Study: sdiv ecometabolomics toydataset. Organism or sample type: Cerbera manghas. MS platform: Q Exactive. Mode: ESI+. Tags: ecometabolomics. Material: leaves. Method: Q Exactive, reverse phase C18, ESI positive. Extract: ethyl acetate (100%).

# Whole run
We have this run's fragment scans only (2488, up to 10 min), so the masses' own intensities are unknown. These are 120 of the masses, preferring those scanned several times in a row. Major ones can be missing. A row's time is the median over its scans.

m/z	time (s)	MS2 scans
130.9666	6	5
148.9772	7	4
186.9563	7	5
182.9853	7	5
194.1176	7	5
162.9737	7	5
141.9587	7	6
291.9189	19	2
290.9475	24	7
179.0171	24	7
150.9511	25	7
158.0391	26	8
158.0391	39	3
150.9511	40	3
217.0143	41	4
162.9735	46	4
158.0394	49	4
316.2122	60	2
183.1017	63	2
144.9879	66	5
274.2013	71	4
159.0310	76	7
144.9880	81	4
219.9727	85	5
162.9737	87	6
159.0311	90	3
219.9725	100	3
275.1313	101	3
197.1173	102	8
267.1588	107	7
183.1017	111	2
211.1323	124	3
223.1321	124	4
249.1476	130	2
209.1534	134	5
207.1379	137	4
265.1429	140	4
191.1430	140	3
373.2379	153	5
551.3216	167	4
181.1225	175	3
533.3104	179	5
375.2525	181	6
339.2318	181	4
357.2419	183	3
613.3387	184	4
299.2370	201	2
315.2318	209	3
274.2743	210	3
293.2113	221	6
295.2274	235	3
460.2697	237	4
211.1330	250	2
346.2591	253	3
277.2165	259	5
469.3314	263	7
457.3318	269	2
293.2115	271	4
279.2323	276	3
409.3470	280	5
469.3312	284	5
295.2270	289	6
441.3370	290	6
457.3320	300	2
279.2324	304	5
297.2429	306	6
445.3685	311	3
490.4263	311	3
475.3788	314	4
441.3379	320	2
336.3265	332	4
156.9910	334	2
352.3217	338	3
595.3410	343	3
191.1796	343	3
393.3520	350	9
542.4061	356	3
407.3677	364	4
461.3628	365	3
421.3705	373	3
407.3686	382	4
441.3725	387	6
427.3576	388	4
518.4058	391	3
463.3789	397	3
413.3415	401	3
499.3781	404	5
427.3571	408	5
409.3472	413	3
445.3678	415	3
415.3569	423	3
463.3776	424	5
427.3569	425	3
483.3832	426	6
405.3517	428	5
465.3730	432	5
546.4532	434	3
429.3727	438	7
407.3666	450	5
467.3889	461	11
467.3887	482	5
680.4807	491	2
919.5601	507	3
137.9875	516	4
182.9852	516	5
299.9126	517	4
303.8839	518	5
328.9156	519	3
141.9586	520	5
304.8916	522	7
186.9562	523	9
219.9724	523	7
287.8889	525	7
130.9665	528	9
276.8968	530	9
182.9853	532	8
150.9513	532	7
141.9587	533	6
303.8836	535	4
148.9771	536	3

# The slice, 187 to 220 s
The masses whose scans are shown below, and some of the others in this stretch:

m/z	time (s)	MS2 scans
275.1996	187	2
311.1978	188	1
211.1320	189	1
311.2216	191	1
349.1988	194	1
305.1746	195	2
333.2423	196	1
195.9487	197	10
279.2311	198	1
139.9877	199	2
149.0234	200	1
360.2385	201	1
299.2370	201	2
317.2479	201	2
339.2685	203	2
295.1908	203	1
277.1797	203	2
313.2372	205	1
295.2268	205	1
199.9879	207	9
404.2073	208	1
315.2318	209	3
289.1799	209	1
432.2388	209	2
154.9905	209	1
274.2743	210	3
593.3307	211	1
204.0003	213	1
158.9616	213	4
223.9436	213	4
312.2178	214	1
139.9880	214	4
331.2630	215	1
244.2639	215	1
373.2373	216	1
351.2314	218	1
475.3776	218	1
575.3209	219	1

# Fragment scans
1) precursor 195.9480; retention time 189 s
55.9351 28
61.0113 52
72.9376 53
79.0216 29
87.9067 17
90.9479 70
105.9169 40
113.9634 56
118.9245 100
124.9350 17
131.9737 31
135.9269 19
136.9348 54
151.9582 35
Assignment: Reads as inorganic or metal-containing ion. Estimated probability 0.80.

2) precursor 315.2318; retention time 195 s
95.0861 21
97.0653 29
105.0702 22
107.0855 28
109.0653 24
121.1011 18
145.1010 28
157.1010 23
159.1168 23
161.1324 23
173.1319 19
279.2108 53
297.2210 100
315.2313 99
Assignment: The ion is C21H31O2+. Estimated probability 1.00. Likely class: Steroids and steroid derivatives.
Peak formulas, by exact mass:
95.0861: C7H11+
97.0653: C6H9O+
105.0702: C8H9+
107.0855: C8H11+
109.0653: C7H9O+
157.1010: C12H13+ (loss of C9H18O2)
159.1168: C12H15+ (loss of C9H16O2)
161.1324: C12H17+ (loss of C9H14O2)
173.1319: C13H17+ (loss of C8H14O2)
279.2108: C21H27+ (loss of 2 H2O)
297.2210: C21H29O+ (loss of H2O)
315.2313: C21H31O2+ (precursor)

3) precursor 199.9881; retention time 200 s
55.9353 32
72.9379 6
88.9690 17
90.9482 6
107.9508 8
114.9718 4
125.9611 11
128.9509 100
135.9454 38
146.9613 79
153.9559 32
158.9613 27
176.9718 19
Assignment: Reads as inorganic or metal-containing ion. Estimated probability 0.80.

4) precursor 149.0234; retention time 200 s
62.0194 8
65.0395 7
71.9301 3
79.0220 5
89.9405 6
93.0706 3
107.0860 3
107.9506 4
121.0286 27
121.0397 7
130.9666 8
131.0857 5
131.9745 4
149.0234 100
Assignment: The ion is C8H5O3+.

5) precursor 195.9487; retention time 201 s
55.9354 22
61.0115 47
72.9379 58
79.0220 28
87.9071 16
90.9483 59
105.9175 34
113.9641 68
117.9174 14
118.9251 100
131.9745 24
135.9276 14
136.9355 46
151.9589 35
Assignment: Reads as inorganic or metal-containing ion. Estimated probability 0.80.

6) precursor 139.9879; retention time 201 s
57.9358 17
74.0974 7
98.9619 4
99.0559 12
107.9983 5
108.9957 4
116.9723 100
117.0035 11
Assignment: Unknown.

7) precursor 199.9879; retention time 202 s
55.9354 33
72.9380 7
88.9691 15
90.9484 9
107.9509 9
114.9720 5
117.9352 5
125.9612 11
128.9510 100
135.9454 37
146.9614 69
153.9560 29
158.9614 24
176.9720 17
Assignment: Reads as inorganic or metal-containing ion. Estimated probability 0.80.

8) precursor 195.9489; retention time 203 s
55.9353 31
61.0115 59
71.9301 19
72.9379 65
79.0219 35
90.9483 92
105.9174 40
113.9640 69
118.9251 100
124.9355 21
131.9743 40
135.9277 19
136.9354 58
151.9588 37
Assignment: Reads as inorganic or metal-containing ion. Estimated probability 0.80.

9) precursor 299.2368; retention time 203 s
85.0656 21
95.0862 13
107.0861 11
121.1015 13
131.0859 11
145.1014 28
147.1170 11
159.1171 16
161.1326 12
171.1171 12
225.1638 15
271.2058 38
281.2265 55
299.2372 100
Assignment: The ion is C21H31O+. Estimated probability 1.00. Likely class: Steroids and steroid derivatives.
Peak formulas, by exact mass:
85.0656: C5H9O+
95.0862: C7H11+
107.0861: C8H11+ (loss of C13H20O)
131.0859: C10H11+ (loss of C11H20O)
159.1171: C12H15+ (loss of C9H16O)
161.1326: C12H17+ (loss of C9H14O)
171.1171: C13H15+ (loss of C8H16O)
225.1638: C17H21+ (loss of C4H10O)
271.2058: C19H27O+ (loss of C2H4)
281.2265: C21H29+ (loss of H2O)
299.2372: C21H31O+ (precursor)

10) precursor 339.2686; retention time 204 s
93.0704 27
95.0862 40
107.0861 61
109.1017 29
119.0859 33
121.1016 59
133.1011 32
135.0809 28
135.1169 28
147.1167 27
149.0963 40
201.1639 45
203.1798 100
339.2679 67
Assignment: Best ion formula, uncertain: C24H35O+. Estimated probability 0.69.
Peak formulas, by exact mass:
93.0704: C7H9+
95.0862: C7H11+
107.0861: C8H11+
109.1017: C8H13+
119.0859: C9H11+
135.0809: C9H11O+
149.0963: C10H13O+ (loss of C14H22)
201.1639: C15H21+ (loss of C9H14O)
203.1798: C15H23+ (loss of C9H12O)
339.2679: C24H35O+ (precursor)

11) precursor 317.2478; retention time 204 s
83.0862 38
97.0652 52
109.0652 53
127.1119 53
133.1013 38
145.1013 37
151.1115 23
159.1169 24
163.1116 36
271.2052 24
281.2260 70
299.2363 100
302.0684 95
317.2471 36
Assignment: [M+H]+ of C21H32O2; best candidate, uncertain: pregnenolone, CC(=O)C1CCC2C3CC=C4CC(O)CCC4(C)C3CCC12C. Estimated probability 0.56. Likely class: Steroids and steroid derivatives.
Chance of each structure for C21H32O2 [M+H]+:
pregnenolone, CC(=O)C1CCC2C3CC=C4CC(O)CCC4(C)C3CCC12C (0.56)
C=C1CCC(O)CC1=CC=C1CCCC2(C)C1CCC2C(C)O (0.07)
CC12CCC(O)CC1=CCC1C2CCC2(C)C1CCC21CCO1 (0.06)
CC(=O)C1CCC2C3CC=C4CCC(O)CC4(C)C3CCC12C (0.04)
CC12CCC(O)CC1=CCC1C2CCC2(C)C(CC=O)CCC12 (0.03)
something else (0.24)
Peak formulas, by exact mass:
83.0862: C6H11+
97.0652: C6H9O+
109.0652: C7H9O+
127.1119: C8H15O+ (loss of C13H18O)
151.1115: C10H15O+ (loss of C11H18O)
159.1169: C12H15+ (loss of C9H18O2)
163.1116: C11H15O+ (loss of C10H18O)
271.2052: C19H27O+ (loss of C2H6O)
281.2260: C21H29+ (loss of 2 H2O)
299.2363: C21H31O+ (loss of H2O)
317.2471: C21H33O2+ (precursor)

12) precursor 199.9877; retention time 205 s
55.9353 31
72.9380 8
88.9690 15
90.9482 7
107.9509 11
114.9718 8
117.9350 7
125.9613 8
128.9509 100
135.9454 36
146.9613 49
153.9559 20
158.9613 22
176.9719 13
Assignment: Reads as inorganic or metal-containing ion. Estimated probability 0.80.

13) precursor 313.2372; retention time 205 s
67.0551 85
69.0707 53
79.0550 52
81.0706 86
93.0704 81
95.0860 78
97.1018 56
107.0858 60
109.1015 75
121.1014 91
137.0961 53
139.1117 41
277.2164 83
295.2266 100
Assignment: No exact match. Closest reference: FA 18:2;O3 ([M+H-H2O]+ 311.2217), shifted by +2.0157 (+H2). That gives C18H33O4+. Reads as two more hydrogens (a reduced form). The scaffold is a hypothesis.
Peak formulas, by exact mass:
67.0551: C5H7+
69.0707: C5H9+
79.0550: C6H7+
81.0706: C6H9+
93.0704: C7H9+
95.0860: C7H11+
97.1018: C7H13+
107.0858: C8H11+
109.1015: C8H13+
137.0961: C9H13O+ (loss of C9H20O3)
139.1117: C9H15O+ (loss of C9H18O3)
277.2164: C18H29O2+ (loss of 2 H2O)
295.2266: C18H31O3+ (loss of H2O)

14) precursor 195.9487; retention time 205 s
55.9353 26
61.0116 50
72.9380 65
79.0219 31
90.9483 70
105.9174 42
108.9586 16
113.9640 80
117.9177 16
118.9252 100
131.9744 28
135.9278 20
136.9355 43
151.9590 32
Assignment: Reads as inorganic or metal-containing ion. Estimated probability 0.80.

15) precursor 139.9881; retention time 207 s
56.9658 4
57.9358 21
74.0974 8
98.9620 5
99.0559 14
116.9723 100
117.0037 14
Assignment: Reads as inorganic or metal-containing ion. This scan alone may not settle the call. Estimated probability 0.77.

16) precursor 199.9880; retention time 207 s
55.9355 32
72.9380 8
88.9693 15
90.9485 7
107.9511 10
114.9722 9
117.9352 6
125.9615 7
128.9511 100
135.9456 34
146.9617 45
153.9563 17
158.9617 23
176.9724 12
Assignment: Reads as inorganic or metal-containing ion. Estimated probability 0.80.

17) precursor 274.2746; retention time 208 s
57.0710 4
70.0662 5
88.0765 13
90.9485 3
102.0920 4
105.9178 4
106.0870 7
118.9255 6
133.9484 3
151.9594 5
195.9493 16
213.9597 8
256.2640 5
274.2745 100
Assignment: The ion is C16H36NO2+.

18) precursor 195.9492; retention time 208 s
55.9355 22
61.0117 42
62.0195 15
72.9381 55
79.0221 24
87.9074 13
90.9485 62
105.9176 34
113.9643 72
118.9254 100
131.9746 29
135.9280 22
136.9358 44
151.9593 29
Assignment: Reads as inorganic or metal-containing ion. Estimated probability 0.80.

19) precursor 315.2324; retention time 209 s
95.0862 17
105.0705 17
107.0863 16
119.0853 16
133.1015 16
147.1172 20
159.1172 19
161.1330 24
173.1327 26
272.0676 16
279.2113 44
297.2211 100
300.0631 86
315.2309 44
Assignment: Likely formula C21H30O2 ([M+H]+, ion C21H31O2+). Estimated probability 0.85. Likely class: Steroids and steroid derivatives.
Chance of each structure:
16-Dehydropregnenolone, CC(=O)C1=CCC2C3CC=C4CC(O)CCC4(C)C3CCC12C as [M+H]+ (0.37)
21-Hydroxypregnenolone, CC12CCC(O)CC1=CCC1C2CCC2(C)C(C(=O)CO)CCC12 as [M+H-H2O]+ (0.09)
CC=C1C(=O)CC2C3CC=C4CC(O)CCC4(C)C3CCC12C as [M+H]+ (0.05)
CC(=O)C1CCC2C(C=CC3=C(C)CCC(O)C3)=CCCC12C as [M+H]+ (0.05)
CC(=O)C1=CCC2C3CC=C4CCC(O)CC4(C)C3CCC12C as [M+H]+ (0.03)
something else (0.41)
Peak formulas, by exact mass:
95.0862: C7H11+
105.0705: C8H9+
107.0863: C8H11+
119.0853: C9H11+ (loss of C12H20O2)
159.1172: C12H15+ (loss of C9H16O2)
161.1330: C12H17+ (loss of C9H14O2)
173.1327: C13H17+ (loss of C8H14O2)
279.2113: C21H27+ (loss of 2 H2O)
297.2211: C21H29O+ (loss of H2O)
315.2309: C21H31O2+ (precursor)

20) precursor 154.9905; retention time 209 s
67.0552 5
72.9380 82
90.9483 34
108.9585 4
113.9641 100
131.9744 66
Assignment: Reads as inorganic or metal-containing ion. Estimated probability 0.80.

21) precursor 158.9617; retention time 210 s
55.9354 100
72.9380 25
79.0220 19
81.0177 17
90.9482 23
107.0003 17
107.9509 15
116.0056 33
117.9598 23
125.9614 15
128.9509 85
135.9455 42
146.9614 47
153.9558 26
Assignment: Reads as salt cluster ion. Estimated probability 0.80.

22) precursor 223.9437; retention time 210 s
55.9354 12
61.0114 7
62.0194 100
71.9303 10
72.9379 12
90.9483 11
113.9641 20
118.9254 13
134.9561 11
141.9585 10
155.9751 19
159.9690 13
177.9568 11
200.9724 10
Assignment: Reads as inorganic or metal-containing ion. Estimated probability 0.80.

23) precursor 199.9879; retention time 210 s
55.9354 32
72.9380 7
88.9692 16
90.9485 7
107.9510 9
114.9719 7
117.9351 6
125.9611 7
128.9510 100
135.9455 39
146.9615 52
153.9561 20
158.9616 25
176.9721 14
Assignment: Reads as inorganic or metal-containing ion. Estimated probability 0.80.

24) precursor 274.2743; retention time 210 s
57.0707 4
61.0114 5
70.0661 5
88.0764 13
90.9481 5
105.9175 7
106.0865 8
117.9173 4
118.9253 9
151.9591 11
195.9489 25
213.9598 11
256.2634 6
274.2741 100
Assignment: The ion is C16H36NO2+.

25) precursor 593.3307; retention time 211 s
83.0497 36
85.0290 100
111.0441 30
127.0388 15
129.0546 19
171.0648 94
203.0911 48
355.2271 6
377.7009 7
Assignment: Likely formula C32H48O10 ([M+H]+, ion C32H49O10+). Estimated probability 0.98. Likely class: Steroids and steroid derivatives.
Chance of each structure for C32H48O10 [M+H]+:
COC1C(O)C(C)OC(OC2CCC3(C)C(CCC4C3CCC35COC6(COC(=O)C6)C3CCC45O)C2)C1OC(C)=O (0.05)
COC1C(O)C(C)OC(OC2CCC3(C)C(CCC4C3CCC3(C)C(C5=CC(=O)OC5)C(O)CC43O)C2)C1OC(C)=O (in silico) (0.05)
something else (0.90)
Peak formulas, by exact mass:
83.0497: C5H7O+
85.0290: C4H5O2+
111.0441: C6H7O2+
127.0388: C6H7O3+
129.0546: C6H9O3+
171.0648: C8H11O4+
203.0911: C9H15O5+
355.2271: C23H31O3+

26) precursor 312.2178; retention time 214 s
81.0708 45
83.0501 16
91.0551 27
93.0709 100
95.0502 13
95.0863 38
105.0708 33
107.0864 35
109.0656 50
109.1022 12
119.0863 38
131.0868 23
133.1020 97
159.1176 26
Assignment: Likely formula C17H26O4 ([M+NH4]+, ion C17H30NO4+). Estimated probability 0.92.
Peak formulas, by exact mass:
81.0708: C6H9+
83.0501: C5H7O+
91.0551: C7H7+
93.0709: C7H9+
95.0502: C6H7O+
95.0863: C7H11+
105.0708: C8H9+
107.0864: C8H11+
109.0656: C7H9O+
109.1022: C8H13+
119.0863: C9H11+ (loss of C8H19NO4)
131.0868: C10H11+
159.1176: C12H15+

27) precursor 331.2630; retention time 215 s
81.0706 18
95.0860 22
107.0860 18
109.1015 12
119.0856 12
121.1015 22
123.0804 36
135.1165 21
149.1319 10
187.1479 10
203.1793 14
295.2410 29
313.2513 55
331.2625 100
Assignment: The ion is C22H35O2+. Estimated probability 0.99.
Peak formulas, by exact mass:
81.0706: C6H9+
95.0860: C7H11+
107.0860: C8H11+
109.1015: C8H13+
119.0856: C9H11+
123.0804: C8H11O+
187.1479: C14H19+ (loss of C8H16O2)
203.1793: C15H23+ (loss of C7H12O2)
295.2410: C22H31+ (loss of 2 H2O)
331.2625: C22H35O2+ (precursor)

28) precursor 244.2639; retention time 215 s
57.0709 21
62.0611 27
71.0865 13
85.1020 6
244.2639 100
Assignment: Likely formula C15H33NO ([M+H]+, ion C15H34NO+). Estimated probability 0.99.
Chance of each structure for C15H33NO [M+H]+:
2-(tridecan-2-ylamino)ethanol, CCCCCCCCCCCC(C)NCCO (0.16)
something else (0.84)
Peak formulas, by exact mass:
57.0709: C4H9+ (loss of C11H25NO)
62.0611: C2H8NO+ (loss of C13H26)
71.0865: C5H11+ (loss of C10H23NO)
85.1020: C6H13+ (loss of C9H21NO)
244.2639: C15H34NO+ (precursor)

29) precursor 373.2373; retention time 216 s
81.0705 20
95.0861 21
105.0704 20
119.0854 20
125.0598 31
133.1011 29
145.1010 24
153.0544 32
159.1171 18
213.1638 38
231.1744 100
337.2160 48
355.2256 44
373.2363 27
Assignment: The ion is C23H33O4+. Estimated probability 1.00.
Peak formulas, by exact mass:
81.0705: C6H9+
95.0861: C7H11+
105.0704: C8H9+
119.0854: C9H11+
125.0598: C7H9O2+
153.0544: C8H9O3+
159.1171: C12H15+
213.1638: C16H21+ (loss of C7H12O4)
231.1744: C16H23O+ (loss of C7H10O3)
337.2160: C23H29O2+ (loss of 2 H2O)
355.2256: C23H31O3+ (loss of H2O)
373.2363: C23H33O4+ (precursor)

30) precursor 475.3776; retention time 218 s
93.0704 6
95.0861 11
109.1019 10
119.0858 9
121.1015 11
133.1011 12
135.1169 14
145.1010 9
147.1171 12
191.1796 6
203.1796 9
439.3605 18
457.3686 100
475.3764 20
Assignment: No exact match. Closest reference: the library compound, C=C(C)C1CCC2(C)C(CCC3C4(C)CCC(C)(C)C(O)C4CCC32C)C1(C)CCC(=O)O ([M+H]+ 459.3833), shifted by +15.9949 (+O). So [M+H]+ of C30H50O4. The link is tentative.
Peak formulas, by exact mass:
93.0704: C7H9+
95.0861: C7H11+
109.1019: C8H13+
119.0858: C9H11+
191.1796: C14H23+
439.3605: C30H47O2+ (loss of 2 H2O)
457.3686: C30H49O3+ (loss of H2O)
475.3764: C30H51O4+ (precursor)

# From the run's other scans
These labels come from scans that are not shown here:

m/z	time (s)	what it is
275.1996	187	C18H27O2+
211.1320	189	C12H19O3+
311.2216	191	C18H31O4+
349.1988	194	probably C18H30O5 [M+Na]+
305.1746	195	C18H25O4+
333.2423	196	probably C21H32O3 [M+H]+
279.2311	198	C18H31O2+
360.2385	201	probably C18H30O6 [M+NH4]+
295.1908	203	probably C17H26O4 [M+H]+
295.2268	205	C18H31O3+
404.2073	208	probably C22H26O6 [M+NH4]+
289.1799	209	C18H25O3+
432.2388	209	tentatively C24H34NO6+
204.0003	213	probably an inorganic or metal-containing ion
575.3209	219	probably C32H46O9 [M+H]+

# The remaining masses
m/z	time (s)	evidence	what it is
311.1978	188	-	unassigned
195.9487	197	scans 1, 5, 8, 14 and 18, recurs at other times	probably an inorganic or metal-containing ion (perhaps background, or a peak's tail)
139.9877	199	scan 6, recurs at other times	unassigned (perhaps background, or a peak's tail)
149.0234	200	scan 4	probably C8H5O3+
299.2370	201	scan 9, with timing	probably [M+H-H2O]+ of the molecule that gives 317.2479 (tentatively pregnenolone)
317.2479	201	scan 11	tentatively pregnenolone, C21H32O2 [M+H]+
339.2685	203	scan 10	tentatively C24H35O+
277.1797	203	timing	probably [M+H-H2O]+ of the molecule that gives 295.1908 (C17H26O4)
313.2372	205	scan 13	C18H33O4+
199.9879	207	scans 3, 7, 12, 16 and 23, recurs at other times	probably an inorganic or metal-containing ion (perhaps background, or a peak's tail)
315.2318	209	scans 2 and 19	probably C21H30O2 [M+H]+
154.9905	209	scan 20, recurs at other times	probably an inorganic or metal-containing ion (perhaps background, or a peak's tail)
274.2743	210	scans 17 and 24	probably C16H36NO2+
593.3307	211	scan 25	probably C32H48O10 [M+H]+
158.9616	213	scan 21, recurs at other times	probably a salt cluster ion (perhaps background, or a peak's tail)
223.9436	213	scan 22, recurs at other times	probably an inorganic or metal-containing ion (perhaps background, or a peak's tail)
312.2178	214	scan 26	probably C17H26O4 [M+NH4]+
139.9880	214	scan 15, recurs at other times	probably an inorganic or metal-containing ion (perhaps background, or a peak's tail)
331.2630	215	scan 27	C22H35O2+
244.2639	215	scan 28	probably C15H33NO [M+H]+
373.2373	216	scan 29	C23H33O4+
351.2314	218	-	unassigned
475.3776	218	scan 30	probably C30H50O4 [M+H]+

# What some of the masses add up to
- At 201 s, 2 masses probably come from one molecule, tentatively pregnenolone (C21H32O2): 317.2479 [M+H]+ and 299.2370 [M+H-H2O]+.
- At 203 s, 2 masses probably come from one molecule, C17H26O4: 295.1908 [M+H]+ and 277.1797 [M+H-H2O]+.